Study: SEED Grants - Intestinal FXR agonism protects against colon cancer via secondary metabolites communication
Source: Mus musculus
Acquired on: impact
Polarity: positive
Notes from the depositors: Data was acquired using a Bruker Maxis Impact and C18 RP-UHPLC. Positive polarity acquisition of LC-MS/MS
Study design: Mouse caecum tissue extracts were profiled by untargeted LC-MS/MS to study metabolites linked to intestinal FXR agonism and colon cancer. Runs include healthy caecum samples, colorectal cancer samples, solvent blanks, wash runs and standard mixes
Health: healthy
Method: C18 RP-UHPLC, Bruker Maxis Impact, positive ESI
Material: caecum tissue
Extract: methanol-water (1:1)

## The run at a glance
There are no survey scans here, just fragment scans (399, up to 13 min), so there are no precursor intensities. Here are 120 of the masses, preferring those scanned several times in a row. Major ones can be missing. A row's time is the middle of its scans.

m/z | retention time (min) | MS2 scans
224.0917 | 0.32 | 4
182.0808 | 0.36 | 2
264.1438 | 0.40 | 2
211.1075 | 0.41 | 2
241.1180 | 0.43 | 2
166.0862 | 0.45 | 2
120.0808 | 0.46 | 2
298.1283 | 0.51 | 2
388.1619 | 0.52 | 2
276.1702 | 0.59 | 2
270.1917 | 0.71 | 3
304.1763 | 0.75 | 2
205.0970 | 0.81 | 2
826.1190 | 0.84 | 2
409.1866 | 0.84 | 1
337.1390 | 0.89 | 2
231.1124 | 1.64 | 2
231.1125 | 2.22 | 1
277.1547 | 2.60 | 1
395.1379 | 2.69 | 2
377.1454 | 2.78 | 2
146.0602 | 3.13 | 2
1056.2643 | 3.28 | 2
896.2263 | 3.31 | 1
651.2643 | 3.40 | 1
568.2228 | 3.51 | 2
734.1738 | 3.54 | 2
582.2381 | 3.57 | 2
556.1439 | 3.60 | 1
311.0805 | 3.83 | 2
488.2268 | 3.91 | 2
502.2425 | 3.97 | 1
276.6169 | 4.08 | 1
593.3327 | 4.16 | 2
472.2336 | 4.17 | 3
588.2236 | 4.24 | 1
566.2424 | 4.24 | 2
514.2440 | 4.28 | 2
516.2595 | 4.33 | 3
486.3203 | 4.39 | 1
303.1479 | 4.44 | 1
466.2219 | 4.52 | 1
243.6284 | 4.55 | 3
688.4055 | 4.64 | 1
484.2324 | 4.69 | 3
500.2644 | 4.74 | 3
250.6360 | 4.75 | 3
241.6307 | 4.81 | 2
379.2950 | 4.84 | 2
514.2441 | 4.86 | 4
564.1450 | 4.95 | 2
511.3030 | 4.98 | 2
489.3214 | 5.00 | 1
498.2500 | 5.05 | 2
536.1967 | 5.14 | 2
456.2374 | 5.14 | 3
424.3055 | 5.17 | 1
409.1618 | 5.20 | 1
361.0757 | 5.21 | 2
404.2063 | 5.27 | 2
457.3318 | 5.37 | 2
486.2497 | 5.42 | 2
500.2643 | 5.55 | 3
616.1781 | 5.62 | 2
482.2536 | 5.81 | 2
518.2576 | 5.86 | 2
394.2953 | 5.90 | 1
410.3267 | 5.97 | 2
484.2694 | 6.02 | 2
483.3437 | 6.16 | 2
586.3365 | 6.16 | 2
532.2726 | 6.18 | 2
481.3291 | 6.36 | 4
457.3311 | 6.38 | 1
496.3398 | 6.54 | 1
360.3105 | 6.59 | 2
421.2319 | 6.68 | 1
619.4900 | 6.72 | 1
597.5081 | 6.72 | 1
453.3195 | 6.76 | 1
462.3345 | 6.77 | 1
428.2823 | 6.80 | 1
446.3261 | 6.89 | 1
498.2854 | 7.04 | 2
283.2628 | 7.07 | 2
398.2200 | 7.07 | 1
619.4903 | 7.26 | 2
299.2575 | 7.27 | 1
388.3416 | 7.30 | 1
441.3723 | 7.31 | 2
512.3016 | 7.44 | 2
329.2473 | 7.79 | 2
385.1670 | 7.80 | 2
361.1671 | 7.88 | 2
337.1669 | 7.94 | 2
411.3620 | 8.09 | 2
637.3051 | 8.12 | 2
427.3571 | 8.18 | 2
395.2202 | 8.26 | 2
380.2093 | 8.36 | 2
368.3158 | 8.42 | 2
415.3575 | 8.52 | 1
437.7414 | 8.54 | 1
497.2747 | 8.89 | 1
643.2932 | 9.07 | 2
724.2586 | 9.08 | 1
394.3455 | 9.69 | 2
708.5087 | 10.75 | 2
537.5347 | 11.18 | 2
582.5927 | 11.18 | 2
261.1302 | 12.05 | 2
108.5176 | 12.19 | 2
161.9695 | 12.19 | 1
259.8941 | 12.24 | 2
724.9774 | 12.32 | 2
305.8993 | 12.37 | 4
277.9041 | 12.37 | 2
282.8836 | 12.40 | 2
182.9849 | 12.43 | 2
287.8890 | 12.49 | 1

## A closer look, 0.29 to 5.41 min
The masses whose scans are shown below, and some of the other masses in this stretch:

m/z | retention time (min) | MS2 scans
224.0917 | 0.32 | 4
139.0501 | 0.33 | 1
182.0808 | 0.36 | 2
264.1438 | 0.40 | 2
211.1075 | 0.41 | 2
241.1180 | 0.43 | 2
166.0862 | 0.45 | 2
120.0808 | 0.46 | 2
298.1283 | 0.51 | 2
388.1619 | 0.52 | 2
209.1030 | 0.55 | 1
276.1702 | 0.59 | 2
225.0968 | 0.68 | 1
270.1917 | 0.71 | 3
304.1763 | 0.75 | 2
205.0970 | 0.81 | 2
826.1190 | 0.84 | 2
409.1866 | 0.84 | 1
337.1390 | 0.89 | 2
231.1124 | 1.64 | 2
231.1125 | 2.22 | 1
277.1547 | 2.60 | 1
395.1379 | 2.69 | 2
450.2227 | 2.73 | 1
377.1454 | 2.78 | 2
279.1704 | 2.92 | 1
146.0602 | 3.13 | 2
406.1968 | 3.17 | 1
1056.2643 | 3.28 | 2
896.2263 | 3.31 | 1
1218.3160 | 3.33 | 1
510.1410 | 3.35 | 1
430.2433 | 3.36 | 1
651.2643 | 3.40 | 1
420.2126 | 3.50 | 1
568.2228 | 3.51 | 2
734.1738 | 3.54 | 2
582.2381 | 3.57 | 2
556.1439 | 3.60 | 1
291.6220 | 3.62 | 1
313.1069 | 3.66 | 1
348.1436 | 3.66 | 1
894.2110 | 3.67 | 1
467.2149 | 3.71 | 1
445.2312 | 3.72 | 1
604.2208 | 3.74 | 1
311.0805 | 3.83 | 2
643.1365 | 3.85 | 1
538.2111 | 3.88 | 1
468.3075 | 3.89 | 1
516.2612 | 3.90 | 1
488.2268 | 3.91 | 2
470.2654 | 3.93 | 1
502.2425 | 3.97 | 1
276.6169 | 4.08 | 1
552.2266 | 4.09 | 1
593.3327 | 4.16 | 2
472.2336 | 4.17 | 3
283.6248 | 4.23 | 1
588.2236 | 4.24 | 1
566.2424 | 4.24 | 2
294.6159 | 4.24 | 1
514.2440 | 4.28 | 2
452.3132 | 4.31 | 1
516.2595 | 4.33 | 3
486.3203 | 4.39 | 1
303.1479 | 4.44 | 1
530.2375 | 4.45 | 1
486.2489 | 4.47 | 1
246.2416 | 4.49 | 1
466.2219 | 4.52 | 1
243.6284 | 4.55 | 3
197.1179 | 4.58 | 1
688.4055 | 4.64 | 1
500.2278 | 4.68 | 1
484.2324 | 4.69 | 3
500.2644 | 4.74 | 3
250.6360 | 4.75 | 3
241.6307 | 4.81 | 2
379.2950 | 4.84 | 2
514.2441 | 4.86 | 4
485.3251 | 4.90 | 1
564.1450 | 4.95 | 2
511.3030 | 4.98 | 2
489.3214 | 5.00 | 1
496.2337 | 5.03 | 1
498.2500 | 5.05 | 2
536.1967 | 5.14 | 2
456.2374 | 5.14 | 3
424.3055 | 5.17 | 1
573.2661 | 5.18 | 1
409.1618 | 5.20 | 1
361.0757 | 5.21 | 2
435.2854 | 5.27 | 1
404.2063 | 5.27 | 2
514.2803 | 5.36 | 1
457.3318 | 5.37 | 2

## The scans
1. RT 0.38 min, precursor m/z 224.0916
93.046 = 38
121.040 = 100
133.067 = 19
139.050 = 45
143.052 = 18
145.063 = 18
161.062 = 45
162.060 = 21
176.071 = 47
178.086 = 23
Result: Ion formula C11H14NO4+; adduct and structure open. A better scan would help confirm this. Much of the strong signal is not assigned to this ion.

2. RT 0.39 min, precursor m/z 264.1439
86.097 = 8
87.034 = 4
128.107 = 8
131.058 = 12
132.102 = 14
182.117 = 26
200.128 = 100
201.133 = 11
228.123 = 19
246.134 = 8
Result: Level 3: related to the [M+H]+ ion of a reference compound, CC(C)(C)C(N)C(=O)OCC(=O)C(O)C(O)C(O)CO, with -CH2O (-30.0106 Da). Likely C11H21NO6, observed as [M+H]+. The formula is firmer than the structure.
Annotated peaks: 86.097 C5H12N+; 128.107 C7H14NO+; 132.102 C6H14NO2+; 182.117 C10H16NO2+; 200.128 C10H18NO3+ loss of CH2O2 + H2O; 228.123 C11H18NO4+ loss of 2 H2O; 246.134 C11H20NO5+ loss of H2O

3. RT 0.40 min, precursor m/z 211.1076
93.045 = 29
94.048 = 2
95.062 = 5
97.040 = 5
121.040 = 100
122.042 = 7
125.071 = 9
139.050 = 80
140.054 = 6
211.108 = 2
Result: C10H15N2O3+; most likely C10H14N2O3 as [M+H]+. No structure assigned. Estimated probability 0.99.
Annotated peaks: 93.045 C5H5N2+; 97.040 C4H5N2O+; 121.040 C6H5N2O+ loss of C4H10O2; 125.071 C6H9N2O+ loss of C4H6O2; 139.050 C6H7N2O2+ loss of C4H8O; 211.108 precursor
Structure candidates for C10H14N2O3 [M+H]+, most likely first: COCCCOC(=O)C=Cc1cnc[nH]1 (in silico): 0.12; CC(O)C(C)OC(=O)C=Cc1cnc[nH]1 (in silico): 0.03; something else: 0.85

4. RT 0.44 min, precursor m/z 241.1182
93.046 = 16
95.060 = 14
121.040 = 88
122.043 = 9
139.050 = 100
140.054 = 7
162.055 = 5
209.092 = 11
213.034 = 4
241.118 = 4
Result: C11H17N2O4+; most likely C11H16N2O4 as [M+H]+. No structure assigned. Estimated probability 0.94.
Annotated peaks: 95.060 C5H7N2+; 121.040 C6H5N2O+; 139.050 C6H7N2O2+; 162.055 C9H8NO2+; 209.092 C10H13N2O3+ loss of CH4O; 241.118 precursor

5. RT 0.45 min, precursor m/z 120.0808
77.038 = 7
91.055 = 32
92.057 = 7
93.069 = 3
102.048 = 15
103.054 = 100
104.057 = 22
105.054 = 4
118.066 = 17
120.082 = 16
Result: Ion formula C8H10N+; adduct and structure open. Estimated probability 1.00.
Annotated peaks: 77.038 C6H5+ loss of C2H5N; 91.055 C7H7+ loss of CH3N; 103.054 C8H7+ loss of NH3; 120.082 precursor

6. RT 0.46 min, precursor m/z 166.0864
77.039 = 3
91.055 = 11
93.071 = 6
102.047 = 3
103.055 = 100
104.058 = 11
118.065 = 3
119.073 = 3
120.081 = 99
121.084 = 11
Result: [M+H]+ of Phenylalanine (C9H11NO2); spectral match. NC(Cc1ccccc1)C(=O)O.
Annotated peaks: 93.071 C7H9+ (*Cc1ccccc1); 103.055 C8H7+ loss of CH5NO2; 120.081 C8H10N+ phenylalanine immonium

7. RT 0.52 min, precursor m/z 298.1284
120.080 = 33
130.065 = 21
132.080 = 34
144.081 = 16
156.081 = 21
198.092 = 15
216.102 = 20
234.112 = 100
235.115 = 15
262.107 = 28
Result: C14H20NO6+; most likely C14H19NO6 as [M+H]+. No structure assigned. Estimated probability 0.99.
Annotated peaks: 120.080 C8H10N+; 130.065 C9H8N+; 132.080 C9H10N+; 144.081 C10H10N+; 156.081 C11H10N+; 198.092 C13H12NO+; 216.102 C13H14NO2+; 234.112 C13H16NO3+ loss of CH2O2 + H2O; 262.107 C14H16NO4+ loss of 2 H2O
Structure candidates for C14H19NO6 [M+H]+, most likely first: O=C(O)C(Cc1ccccc1)NCC1(O)OCC(O)C1O: 0.28; O=CC(NC(Cc1ccccc1)C(=O)O)C(O)C(O)CO (in silico): 0.05; O=C(O)C(Cc1ccccc1)N=CC(O)C(O)C(O)CO (in silico): 0.03; something else: 0.64

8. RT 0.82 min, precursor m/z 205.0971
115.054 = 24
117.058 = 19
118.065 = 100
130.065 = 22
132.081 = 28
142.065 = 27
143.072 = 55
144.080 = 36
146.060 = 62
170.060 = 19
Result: Putatively Tryptophan (C11H12N2O2, [M+H]+): NC(Cc1c[nH]c2ccccc12)C(=O)O No standard was run, so an isomer is possible.
Annotated peaks: 115.054 C9H7+ loss of C2H6N2O2; 118.065 C8H8N+ (*c1c[nH]c2ccccc12); 130.065 C9H8N+ indolylmethyl (quinolinium); 132.081 C9H10N+ (*Cc1c[nH]c2ccccc12); 142.065 C10H8N+ loss of CH5NO2; 143.072 C10H9N+•; 144.080 C10H10N+ loss of CH3NO2; 146.060 C9H8NO+ loss of C2H5NO; 170.060 C11H8NO+ loss of H2O + NH3

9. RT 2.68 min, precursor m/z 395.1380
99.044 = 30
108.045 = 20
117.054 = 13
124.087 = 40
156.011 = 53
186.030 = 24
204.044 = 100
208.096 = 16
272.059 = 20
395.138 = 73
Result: C17H23N4O5S+; most likely C17H22N4O5S as [M+H]+. No structure assigned. Estimated probability 0.94. Likely class: Benzene and substituted derivatives.
Annotated peaks: 99.044 C5H7O2+; 108.045 C6H6NO+; 117.054 C5H9O3+; 124.087 C6H10N3+; 156.011 C6H6NO2S+; 208.096 C11H14NO3+; 272.059 C11H14NO5S+; 395.138 precursor
Structure candidates for C17H22N4O5S [M+H]+, most likely first: Cc1cc(C)nc(NS(=O)(=O)c2ccc(NC3CC(O)C(CO)O3)cc2)n1 (in silico): 0.17; something else: 0.83

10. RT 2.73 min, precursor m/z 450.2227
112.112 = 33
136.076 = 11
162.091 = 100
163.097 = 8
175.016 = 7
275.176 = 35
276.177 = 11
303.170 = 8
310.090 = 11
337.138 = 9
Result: Ion formula probably C22H32N3O7+. Estimated probability 0.51.
Annotated peaks: 112.112 C7H14N+; 136.076 C8H10NO+; 162.091 C10H12NO+; 303.170 C17H23N2O3+; 337.138 C16H21N2O6+

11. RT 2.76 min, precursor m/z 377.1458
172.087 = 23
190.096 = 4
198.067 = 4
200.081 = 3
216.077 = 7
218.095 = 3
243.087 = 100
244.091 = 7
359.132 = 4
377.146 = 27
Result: Best structure, with high confidence: Riboflavin, Cc1cc2nc3c(=O)[nH]c(=O)nc-3n(CC(O)C(O)C(O)CO)c2cc1C (C17H20N4O6, [M+H]+). Estimated probability 0.92.
Annotated peaks: 172.087 C10H10N3+; 216.077 C11H10N3O2+; 243.087 C12H11N4O2+ (*n1c2nc(=O)[nH]c(=O)c-2nc2cc(C)c(C)cc21); 377.146 precursor
Structure candidates for C17H20N4O6 [M+H]+, most likely first: Riboflavin, Cc1cc2nc3c(=O)[nH]c(=O)nc-3n(CC(O)C(O)C(O)CO)c2cc1C: 0.92; something else: 0.08

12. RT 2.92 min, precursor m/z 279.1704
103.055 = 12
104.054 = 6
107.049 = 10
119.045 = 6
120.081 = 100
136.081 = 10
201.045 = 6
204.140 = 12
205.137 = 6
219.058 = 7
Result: C15H23N2O3+; most likely C15H22N2O3 as [M+H]+. No structure assigned. Estimated probability 0.85.
Annotated peaks: 103.055 C8H7+; 107.049 C7H7O+; 119.045 C3H7N2O3+; 120.081 C8H10N+

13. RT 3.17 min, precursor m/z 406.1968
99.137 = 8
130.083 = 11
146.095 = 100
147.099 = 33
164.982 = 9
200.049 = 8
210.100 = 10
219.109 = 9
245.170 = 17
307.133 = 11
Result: Ion formula probably C20H28N3O6+. A better scan would help confirm this.

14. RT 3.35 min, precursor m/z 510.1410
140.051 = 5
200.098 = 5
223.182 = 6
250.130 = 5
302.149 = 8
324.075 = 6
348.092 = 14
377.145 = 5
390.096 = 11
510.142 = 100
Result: Ion formula probably C26H24NO10+. A better scan would help confirm this.

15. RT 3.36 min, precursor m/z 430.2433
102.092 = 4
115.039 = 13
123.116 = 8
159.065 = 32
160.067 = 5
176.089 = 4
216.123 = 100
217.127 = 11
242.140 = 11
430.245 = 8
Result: Likely COC(=O)CCC(=O)OCCN1C(C)(C)CC(OC(=O)CCC(=O)OC)CC1(C)C (C21H35NO8, [M+H]+). Estimated probability 0.75.
Annotated peaks: 115.039 C5H7O3+ (*C(=O)CCC(=O)OC); 123.116 C9H15+; 159.065 C7H11O4+ (*CCOC(=O)CCC(=O)OC); 216.123 C10H18NO4+; 430.245 precursor
Structure candidates for C21H35NO8 [M+H]+, most likely first: COC(=O)CCC(=O)OCCN1C(C)(C)CC(OC(=O)CCC(=O)OC)CC1(C)C: 0.75; something else: 0.25

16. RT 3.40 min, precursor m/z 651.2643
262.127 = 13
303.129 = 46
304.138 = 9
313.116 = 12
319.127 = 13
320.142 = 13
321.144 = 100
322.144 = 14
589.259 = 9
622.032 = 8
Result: No annotation.

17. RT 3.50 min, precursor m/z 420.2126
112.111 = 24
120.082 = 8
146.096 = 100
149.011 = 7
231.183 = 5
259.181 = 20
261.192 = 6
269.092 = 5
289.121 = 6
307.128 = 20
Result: Ion formula probably C21H30N3O6+. Estimated probability 0.52.
Annotated peaks: 112.111 C7H14N+; 146.096 C10H12N+; 259.181 C16H23N2O+; 307.128 C15H19N2O5+

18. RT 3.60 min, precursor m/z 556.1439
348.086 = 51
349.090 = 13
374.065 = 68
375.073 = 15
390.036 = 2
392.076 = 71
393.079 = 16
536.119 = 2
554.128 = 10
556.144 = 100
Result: Tentative formulas, best first: C19H30N3O14S+, score 0.23.

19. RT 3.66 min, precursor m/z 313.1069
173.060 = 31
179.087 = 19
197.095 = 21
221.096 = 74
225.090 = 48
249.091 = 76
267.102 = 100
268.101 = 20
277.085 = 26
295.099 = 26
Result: C18H17O5+; most likely C18H16O5 as [M+H]+. No structure assigned.

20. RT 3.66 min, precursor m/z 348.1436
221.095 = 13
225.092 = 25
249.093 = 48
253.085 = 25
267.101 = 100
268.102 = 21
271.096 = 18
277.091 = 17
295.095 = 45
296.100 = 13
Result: C18H22NO6+; most likely C18H18O6 as [M+NH4]+. No structure assigned.

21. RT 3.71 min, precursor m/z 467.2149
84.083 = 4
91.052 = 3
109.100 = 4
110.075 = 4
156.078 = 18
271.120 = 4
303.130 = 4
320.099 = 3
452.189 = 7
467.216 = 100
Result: Ion formula C24H32N2NaO6+; adduct and structure open. Another ion of the same compound would help confirm this.

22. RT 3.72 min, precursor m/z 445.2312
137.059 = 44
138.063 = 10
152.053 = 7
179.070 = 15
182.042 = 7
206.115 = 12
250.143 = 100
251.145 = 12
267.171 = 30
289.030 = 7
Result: C24H33N2O6+; most likely C24H32N2O6 as [M+H]+. No structure assigned. A better scan would help confirm this. Estimated probability 0.81.
Annotated peaks: 137.059 C8H9O2+; 179.070 C10H11O3+; 250.143 C14H20NO3+; 267.171 C14H23N2O3+
Structure candidates for C24H32N2O6 [M+H]+, most likely first: JBIR-94, COc1cc(CCC(=O)NCCCCNC(=O)CCc2ccc(O)c(OC)c2)ccc1O: 0.48; something else: 0.52

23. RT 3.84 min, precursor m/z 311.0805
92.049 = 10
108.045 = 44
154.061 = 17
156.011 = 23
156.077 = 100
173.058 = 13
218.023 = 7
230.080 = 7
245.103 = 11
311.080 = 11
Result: Likely Sulfadimethoxine, COc1cc(NS(=O)(=O)c2ccc(N)cc2)nc(OC)n1 (C12H14N4O4S, [M+H]+). Estimated probability 0.78.
Annotated peaks: 92.049 C6H6N+ (*c1ccc(N)cc1); 108.045 C6H6NO+; 154.061 C6H8N3O2+ (*Nc1cc(OC)nc(OC)n1); 156.011 C6H6NO2S+ (*S(=O)(=O)c1ccc(N)cc1); 156.077 C6H10N3O2+ (*Nc1cc(OC)nc(OC)n1); 173.058 C9H7N3O+•; 218.023 C6H8N3O4S+ (*S(=O)(=O)Nc1cc(OC)nc(OC)n1); 245.103 C12H13N4O2+ loss of H2O2S; 311.080 precursor
Structure candidates for C12H14N4O4S [M+H]+, most likely first: Sulfadimethoxine, COc1cc(NS(=O)(=O)c2ccc(N)cc2)nc(OC)n1: 0.78; sulphamoprine, COc1cc(OC)nc(NS(=O)(=O)c2ccc(N)cc2)n1: 0.09; Sulfadoxine, COc1ncnc(NS(=O)(=O)c2ccc(N)cc2)c1OC: 0.05; something else: 0.08

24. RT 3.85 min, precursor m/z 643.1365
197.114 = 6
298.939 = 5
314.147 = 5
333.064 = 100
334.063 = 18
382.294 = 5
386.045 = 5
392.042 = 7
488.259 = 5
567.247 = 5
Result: Comes out with scan 23, and the two masses fit one molecule, C12H14N4O4S, as [M+H]+ there and [2M+Na]+ here. The ion is then C24H28N8NaO8S2+.

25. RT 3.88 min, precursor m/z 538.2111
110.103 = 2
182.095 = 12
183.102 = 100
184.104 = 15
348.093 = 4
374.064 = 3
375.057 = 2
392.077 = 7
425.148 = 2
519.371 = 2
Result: Ion formula probably C22H36NO14+. A better scan would help confirm this. Estimated probability 0.79.
Annotated peaks: 183.102 C10H15O3+

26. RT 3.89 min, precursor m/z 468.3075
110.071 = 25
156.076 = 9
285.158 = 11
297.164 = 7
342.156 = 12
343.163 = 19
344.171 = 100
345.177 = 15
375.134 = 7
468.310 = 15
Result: Ion formula probably C24H42N3O6+. A better scan would help confirm this. Much of the strong signal is not assigned to this ion.

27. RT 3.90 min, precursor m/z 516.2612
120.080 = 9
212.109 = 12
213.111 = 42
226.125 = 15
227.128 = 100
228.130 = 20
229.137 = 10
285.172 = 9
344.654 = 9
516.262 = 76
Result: Low-mass fragments fit 120.080 C8H10N+.

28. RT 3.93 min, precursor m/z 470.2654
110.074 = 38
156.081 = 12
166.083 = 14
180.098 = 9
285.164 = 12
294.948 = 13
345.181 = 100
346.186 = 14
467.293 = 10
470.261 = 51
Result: Low-mass fragments fit 156.081 C11H10N+.

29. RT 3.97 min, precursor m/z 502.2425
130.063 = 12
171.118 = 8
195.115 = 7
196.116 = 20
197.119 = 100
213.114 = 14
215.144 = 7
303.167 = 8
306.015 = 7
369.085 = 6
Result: Ion formula probably C27H36NO8+. A better scan would help confirm this. Estimated probability 0.78.
Annotated peaks: 197.119 C14H15N+•; 213.114 C14H15NO+•

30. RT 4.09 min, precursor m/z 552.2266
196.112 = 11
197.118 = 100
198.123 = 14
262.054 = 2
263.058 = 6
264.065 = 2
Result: Ion formula probably C23H38NO14+. A better scan would help confirm this. Estimated probability 0.76.
Annotated peaks: 196.112 C14H14N+; 197.118 C11H17O3+

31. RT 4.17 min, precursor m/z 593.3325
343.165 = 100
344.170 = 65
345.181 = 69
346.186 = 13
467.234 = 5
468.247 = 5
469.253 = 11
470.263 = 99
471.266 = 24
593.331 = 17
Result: C33H45N4O6+; most likely C33H44N4O6 as [M+H]+. No structure assigned.

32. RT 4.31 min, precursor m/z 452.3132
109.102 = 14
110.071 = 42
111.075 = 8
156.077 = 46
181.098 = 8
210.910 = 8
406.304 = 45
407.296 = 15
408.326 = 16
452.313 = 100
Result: Ion formula probably C24H42N3O5+. A better scan would help confirm this.

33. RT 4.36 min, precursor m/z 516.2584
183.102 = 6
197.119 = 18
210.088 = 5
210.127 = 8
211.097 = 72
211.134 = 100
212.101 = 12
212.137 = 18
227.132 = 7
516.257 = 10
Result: Ion formula probably C28H38NO8+. A better scan would help confirm this.

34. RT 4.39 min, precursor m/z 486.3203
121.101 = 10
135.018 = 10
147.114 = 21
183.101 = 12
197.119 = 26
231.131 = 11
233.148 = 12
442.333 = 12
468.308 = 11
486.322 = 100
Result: Ion formula probably C29H44NO5+.

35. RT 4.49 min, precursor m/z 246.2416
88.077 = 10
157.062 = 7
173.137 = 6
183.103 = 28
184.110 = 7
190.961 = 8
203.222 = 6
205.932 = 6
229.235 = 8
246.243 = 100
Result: Ion formula probably C14H32NO2+. A better scan would help confirm this.

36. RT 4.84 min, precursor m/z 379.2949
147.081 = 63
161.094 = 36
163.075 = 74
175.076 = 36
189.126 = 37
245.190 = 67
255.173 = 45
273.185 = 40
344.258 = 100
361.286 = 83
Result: Ion formula probably C22H39N2O3+. Estimated probability 0.54.
Annotated peaks: 147.081 C10H11O+; 163.075 C10H11O2+; 175.076 C11H11O2+; 245.190 C17H25O+; 344.258 C22H34NO2+ loss of H2O + NH3

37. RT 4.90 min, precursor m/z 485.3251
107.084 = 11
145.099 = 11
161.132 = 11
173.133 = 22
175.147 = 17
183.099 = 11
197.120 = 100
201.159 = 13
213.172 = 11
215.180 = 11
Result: Ion formula C30H45O5+; adduct and structure open. Much of the strong signal is not assigned to this ion.

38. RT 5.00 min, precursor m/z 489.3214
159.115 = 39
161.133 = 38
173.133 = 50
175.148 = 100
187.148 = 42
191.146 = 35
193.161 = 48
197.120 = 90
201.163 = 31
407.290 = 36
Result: Ion formula C29H45O6+; adduct and structure open. A better scan would help confirm this.

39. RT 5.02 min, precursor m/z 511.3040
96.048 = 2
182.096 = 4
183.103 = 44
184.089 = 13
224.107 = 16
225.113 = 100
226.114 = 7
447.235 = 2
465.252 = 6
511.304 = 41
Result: Ion formula probably C29H44NaO6+. A better scan would help confirm this. Estimated probability 0.64.
Annotated peaks: 184.089 C13H12O+•; 225.113 C12H17O4+; 511.304 precursor

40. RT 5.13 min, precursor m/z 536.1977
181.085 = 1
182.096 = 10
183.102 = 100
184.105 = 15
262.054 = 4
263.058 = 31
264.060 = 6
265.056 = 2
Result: Formula C22H24F3N9O4 ([M+H]+), rings plus double bonds: 14. No structure assigned.

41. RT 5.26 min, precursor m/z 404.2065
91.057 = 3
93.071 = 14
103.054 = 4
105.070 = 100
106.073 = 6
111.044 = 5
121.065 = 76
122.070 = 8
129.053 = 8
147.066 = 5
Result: C22H30NO6+; most likely C22H26O6 as [M+NH4]+. No structure assigned. Estimated probability 0.95.
Annotated peaks: 105.070 C8H9+; 111.044 C6H7O2+; 121.065 C8H9O+; 147.066 C6H11O4+
Structure candidates for C22H26O6 [M+NH4]+, most likely first: Cc1ccc(C2OC3COC(c4ccc(C)cc4)OC3C(C(O)CO)O2)cc1: 0.47; Cc1ccc(C2OCC(C(O)C(O)C3COC(c4ccc(C)cc4)O3)O2)cc1: 0.09; Cc1ccccc1C1OC2COC(c3ccccc3C)OC2C(C(O)CO)O1: 0.04; Cc1ccc(C2OCC(C3OC(c4ccc(C)cc4)OC3C(O)CO)O2)cc1: 0.03; something else: 0.37

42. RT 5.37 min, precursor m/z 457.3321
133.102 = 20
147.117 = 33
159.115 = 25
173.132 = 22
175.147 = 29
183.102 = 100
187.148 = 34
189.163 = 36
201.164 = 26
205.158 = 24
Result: Ion formula C29H45O4+; adduct and structure open. Estimated probability 0.93.
Annotated peaks: 133.102 C10H13+; 147.117 C11H15+; 173.132 C13H17+; 183.102 C10H15O3+; 187.148 C14H19+; 189.163 C14H21+; 201.164 C15H21+; 205.158 C14H21O+
Structure candidates for C29H44O4 [M+H]+, most likely first: 30-Norhederagenin, C=C1CCC2(C(=O)O)CCC3(C)C(=CCC4C5(C)CCC(O)C(C)(CO)C5CCC43C)C2C1: 0.18; something else: 0.82

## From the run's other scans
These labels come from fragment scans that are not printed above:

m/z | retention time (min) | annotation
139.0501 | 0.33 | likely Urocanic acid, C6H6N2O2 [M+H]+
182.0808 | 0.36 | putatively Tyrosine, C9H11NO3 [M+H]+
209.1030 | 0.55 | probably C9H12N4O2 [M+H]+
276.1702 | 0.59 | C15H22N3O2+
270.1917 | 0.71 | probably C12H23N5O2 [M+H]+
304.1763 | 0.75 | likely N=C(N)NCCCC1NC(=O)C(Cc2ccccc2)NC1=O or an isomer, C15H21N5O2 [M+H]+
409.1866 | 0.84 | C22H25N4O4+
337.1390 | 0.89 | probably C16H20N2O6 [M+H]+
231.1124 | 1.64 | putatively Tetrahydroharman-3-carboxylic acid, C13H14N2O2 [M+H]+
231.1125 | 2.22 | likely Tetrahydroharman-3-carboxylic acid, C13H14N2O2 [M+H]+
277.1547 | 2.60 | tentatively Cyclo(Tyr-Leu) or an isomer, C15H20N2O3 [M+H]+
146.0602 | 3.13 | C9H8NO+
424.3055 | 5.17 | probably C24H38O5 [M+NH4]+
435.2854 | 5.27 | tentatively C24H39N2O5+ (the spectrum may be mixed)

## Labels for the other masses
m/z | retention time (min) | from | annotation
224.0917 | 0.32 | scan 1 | probably C11H14NO4+ (the spectrum may be mixed)
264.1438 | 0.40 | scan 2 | probably C11H21NO6 [M+H]+
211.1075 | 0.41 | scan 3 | probably C10H14N2O3 [M+H]+
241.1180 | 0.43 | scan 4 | probably C11H16N2O4 [M+H]+
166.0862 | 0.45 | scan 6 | putatively Phenylalanine, C9H11NO2 [M+H]+
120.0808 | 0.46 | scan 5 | C8H10N+
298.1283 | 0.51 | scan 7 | probably C14H19NO6 [M+H]+
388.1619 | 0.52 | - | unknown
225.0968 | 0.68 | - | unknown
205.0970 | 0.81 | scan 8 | putatively Tryptophan, C11H12N2O2 [M+H]+
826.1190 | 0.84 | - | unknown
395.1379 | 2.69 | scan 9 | probably C17H22N4O5S [M+H]+
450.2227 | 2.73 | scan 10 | tentatively C22H32N3O7+
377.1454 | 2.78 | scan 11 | Riboflavin, C17H20N4O6 [M+H]+
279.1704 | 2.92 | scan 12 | probably C15H22N2O3 [M+H]+
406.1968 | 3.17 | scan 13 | tentatively C20H28N3O6+
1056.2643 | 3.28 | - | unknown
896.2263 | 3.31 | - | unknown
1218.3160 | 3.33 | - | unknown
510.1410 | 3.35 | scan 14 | tentatively C26H24NO10+
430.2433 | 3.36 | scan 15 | likely COC(=O)CCC(=O)OCCN1C(C)(C)CC(OC(=O)CCC(=O)OC)CC1(C)C, C21H35NO8 [M+H]+, usually a lab contaminant
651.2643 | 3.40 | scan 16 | unknown
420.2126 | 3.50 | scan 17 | tentatively C21H30N3O6+
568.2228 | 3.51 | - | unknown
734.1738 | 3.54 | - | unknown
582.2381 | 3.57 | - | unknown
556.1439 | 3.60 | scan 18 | unknown
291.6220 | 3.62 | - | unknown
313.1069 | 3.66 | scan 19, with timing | probably [M+H-H2O]+ of the molecule that gives 348.1436 (C18H18O6)
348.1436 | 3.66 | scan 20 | probably C18H18O6 [M+NH4]+
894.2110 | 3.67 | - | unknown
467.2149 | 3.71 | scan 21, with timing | probably [M+Na]+ of the molecule that gives 445.2312 (C24H32N2O6)
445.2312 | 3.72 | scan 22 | probably C24H32N2O6 [M+H]+
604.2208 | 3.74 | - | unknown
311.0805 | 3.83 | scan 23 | likely Sulfadimethoxine, C12H14N4O4S [M+H]+, often an added standard
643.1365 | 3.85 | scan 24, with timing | probably [2M+Na]+ of the molecule that gives 311.0805 (likely Sulfadimethoxine), often an added standard
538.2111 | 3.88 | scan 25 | tentatively C22H36NO14+
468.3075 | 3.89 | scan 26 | tentatively C24H42N3O6+ (the spectrum may be mixed)
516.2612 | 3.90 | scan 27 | unknown
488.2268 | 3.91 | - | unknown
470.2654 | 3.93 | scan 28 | unknown
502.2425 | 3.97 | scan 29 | tentatively C27H36NO8+
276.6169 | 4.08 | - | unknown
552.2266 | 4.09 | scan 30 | tentatively C23H38NO14+
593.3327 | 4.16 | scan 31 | probably C33H44N4O6 [M+H]+
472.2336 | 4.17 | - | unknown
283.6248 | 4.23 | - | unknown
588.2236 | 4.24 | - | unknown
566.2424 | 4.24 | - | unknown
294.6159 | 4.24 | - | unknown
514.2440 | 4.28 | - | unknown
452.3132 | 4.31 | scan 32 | tentatively C24H42N3O5+
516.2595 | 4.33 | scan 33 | tentatively C28H38NO8+
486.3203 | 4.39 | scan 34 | tentatively C29H44NO5+
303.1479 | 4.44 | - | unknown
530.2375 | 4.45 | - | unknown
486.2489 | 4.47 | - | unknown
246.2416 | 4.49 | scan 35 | tentatively C14H32NO2+
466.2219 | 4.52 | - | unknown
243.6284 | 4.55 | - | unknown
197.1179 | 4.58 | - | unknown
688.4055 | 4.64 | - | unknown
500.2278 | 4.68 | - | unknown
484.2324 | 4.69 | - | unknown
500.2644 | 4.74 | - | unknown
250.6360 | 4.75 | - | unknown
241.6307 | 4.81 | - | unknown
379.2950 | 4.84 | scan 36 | tentatively C22H39N2O3+
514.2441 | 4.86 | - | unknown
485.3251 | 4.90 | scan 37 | probably C30H45O5+ (the spectrum may be mixed)
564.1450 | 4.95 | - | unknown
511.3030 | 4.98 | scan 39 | tentatively C29H44NaO6+
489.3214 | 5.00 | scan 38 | probably C29H45O6+
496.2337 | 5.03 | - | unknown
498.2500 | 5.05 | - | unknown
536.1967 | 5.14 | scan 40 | probably C22H24F3N9O4 [M+H]+
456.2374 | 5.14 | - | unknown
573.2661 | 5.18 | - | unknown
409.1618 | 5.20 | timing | probably [M+Na]+ of the molecule that gives 404.2063 (C22H26O6)
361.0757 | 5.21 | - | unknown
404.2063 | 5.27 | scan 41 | probably C22H26O6 [M+NH4]+
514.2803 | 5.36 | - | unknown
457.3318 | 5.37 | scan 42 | C29H45O4+

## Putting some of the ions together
- At 3.66 min, 2 masses probably come from one molecule, C18H18O6: 348.1436 [M+NH4]+ and 313.1069 [M+H-H2O]+.
- At 3.72 min, 2 masses probably come from one molecule, C24H32N2O6: 445.2312 [M+H]+ and 467.2149 [M+Na]+.
- At 3.83 min, 2 masses probably come from one molecule, likely Sulfadimethoxine (C12H14N4O4S), often an added standard: 311.0805 [M+H]+ and 643.1365 [2M+Na]+.
- At 5.27 min, 2 masses probably come from one molecule, C22H26O6: 404.2063 [M+NH4]+ and 409.1618 [M+Na]+.